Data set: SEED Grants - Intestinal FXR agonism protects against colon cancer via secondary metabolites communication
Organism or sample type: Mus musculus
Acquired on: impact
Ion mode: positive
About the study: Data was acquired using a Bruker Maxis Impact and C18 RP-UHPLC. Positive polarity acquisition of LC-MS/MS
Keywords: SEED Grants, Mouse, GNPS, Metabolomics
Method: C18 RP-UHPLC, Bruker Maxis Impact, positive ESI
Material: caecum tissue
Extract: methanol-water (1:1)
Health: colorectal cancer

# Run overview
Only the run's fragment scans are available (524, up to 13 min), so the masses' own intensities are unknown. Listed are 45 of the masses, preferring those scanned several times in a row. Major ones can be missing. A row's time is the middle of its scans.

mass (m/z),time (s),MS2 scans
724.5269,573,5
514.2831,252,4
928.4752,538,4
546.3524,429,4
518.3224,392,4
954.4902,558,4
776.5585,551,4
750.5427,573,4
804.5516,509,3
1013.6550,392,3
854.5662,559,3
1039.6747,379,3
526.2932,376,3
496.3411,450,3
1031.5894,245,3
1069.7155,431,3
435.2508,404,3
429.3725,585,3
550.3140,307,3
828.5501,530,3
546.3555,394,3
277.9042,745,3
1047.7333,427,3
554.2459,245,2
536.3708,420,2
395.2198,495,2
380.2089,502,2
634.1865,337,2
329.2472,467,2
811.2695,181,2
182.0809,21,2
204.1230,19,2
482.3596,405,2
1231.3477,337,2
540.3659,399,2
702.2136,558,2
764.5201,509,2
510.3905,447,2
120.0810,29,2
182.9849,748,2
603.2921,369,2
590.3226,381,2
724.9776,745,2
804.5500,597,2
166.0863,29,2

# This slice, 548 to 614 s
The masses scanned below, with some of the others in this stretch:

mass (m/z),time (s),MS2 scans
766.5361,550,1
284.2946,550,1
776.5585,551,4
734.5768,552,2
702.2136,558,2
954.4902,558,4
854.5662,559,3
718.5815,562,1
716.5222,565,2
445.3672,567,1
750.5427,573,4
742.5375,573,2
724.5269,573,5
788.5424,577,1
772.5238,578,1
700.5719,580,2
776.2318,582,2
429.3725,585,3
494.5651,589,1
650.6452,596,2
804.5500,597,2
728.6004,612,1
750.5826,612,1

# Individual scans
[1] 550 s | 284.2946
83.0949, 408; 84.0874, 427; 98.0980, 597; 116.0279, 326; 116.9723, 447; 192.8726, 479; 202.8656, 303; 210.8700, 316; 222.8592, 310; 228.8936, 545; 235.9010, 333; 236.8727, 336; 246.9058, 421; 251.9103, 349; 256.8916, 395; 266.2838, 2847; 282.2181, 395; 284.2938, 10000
Composition C18H38NO+; not identified further.

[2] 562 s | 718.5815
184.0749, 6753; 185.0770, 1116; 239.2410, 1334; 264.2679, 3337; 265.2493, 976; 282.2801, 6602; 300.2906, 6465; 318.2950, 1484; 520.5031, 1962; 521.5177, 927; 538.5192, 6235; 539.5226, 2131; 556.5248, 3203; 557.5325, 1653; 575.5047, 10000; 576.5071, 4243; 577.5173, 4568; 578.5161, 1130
Neutral losses: C6H12O6 to 538.5192. Formula: undetermined. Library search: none.

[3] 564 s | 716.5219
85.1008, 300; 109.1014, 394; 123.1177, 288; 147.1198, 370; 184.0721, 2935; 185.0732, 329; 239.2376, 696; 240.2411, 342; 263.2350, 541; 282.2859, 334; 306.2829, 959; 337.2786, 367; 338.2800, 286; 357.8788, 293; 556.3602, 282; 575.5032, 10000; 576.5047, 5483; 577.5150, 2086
Composition C39H75NO8P+; not identified further. Class: Glycerophospholipids. This scan alone may not settle the call.
Peak formulas, by exact mass: 239.2376: C16H31O+ | 575.5032: C37H67O4+ (loss of C2H8NO4P)

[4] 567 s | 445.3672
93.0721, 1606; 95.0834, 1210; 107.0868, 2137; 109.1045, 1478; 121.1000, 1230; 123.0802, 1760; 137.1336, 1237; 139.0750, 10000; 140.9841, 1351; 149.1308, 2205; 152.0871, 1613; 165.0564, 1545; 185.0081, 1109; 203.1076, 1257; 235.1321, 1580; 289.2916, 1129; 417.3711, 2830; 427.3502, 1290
Tentative composition C29H49O3+.

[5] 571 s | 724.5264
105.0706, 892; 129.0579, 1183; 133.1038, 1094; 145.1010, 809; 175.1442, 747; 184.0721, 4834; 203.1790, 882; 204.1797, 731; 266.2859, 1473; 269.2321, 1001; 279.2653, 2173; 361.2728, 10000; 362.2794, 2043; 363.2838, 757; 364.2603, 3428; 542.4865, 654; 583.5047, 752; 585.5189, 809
Composition C41H75NO7P+; not identified further. Class: Glycerophospholipids. This scan alone may not settle the call.
Peak formulas, by exact mass: 105.0706: C8H9+ | 129.0579: C9H7N+• | 145.1010: C11H13+ | 203.1790: C15H23+ | 361.2728: C23H37O3+ | 364.2603: C18H39NO4P+

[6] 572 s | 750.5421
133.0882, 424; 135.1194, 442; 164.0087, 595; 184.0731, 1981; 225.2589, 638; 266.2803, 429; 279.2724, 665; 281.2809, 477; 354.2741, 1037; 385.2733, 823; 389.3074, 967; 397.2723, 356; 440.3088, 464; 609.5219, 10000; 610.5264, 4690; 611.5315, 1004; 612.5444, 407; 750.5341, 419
Composition C43H77NO7P+; not identified further.

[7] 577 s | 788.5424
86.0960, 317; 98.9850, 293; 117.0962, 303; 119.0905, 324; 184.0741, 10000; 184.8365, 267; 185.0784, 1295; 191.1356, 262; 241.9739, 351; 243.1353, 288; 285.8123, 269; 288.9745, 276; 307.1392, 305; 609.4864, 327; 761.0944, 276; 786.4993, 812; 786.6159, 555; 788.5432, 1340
Tentative composition C42H79NO10P+. Class: Glycerophospholipids.
Peak formulas, by exact mass: 184.0741: C5H15NO4P+ | 788.5432: C42H79NO10P+ precursor

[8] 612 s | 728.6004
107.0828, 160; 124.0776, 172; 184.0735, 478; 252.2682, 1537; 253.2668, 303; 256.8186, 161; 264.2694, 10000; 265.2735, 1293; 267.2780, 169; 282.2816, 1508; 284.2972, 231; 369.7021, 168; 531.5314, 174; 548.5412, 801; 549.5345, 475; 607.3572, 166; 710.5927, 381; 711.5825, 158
HexCer 18:1;O2/18:0, C42H81NO8, [M+H]+; hexosylceramide by its class-specific fragments.
Peak formulas, by exact mass: 252.2682: C17H34N+ | 264.2694: C18H34N+ | 548.5412: C36H70NO2+ (loss of C6H12O6)

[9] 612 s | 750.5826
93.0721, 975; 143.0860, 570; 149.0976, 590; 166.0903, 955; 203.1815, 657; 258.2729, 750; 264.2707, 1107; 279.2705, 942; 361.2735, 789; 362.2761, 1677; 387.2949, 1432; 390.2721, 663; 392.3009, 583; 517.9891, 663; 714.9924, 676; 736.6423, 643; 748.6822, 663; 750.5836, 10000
Elutes with scan 8, and the two masses fit one molecule, C42H81NO8, as [M+H]+ there and [M+Na]+ here. So this ion is probably C42H81NNaO8+.

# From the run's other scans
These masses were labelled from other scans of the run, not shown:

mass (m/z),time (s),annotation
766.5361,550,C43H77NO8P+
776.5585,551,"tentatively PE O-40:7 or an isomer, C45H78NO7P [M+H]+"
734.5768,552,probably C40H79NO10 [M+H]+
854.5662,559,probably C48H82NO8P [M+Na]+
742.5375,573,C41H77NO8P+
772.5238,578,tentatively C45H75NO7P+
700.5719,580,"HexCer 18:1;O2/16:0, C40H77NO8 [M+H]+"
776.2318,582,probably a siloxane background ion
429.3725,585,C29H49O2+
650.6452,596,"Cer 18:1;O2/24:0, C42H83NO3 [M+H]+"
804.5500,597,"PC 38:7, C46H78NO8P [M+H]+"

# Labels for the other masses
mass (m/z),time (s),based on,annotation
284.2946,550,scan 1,probably C18H38NO+
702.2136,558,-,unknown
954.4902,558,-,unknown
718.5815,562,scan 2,unknown
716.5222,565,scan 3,probably C39H75NO8P+
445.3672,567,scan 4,tentatively C29H49O3+
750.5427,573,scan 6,probably C43H77NO7P+
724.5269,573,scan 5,probably C41H75NO7P+
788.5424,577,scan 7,tentatively C42H79NO10P+
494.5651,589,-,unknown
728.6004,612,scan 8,"HexCer 18:1;O2/18:0, C42H81NO8 [M+H]+"
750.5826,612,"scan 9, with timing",probably [M+Na]+ of the molecule that gives 728.6004 (HexCer 18:1;O2/18:0)

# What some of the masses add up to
- At 612 s, 2 masses probably come from one molecule, HexCer 18:1;O2/18:0 (C42H81NO8): 728.6004 [M+H]+ and 750.5826 [M+Na]+.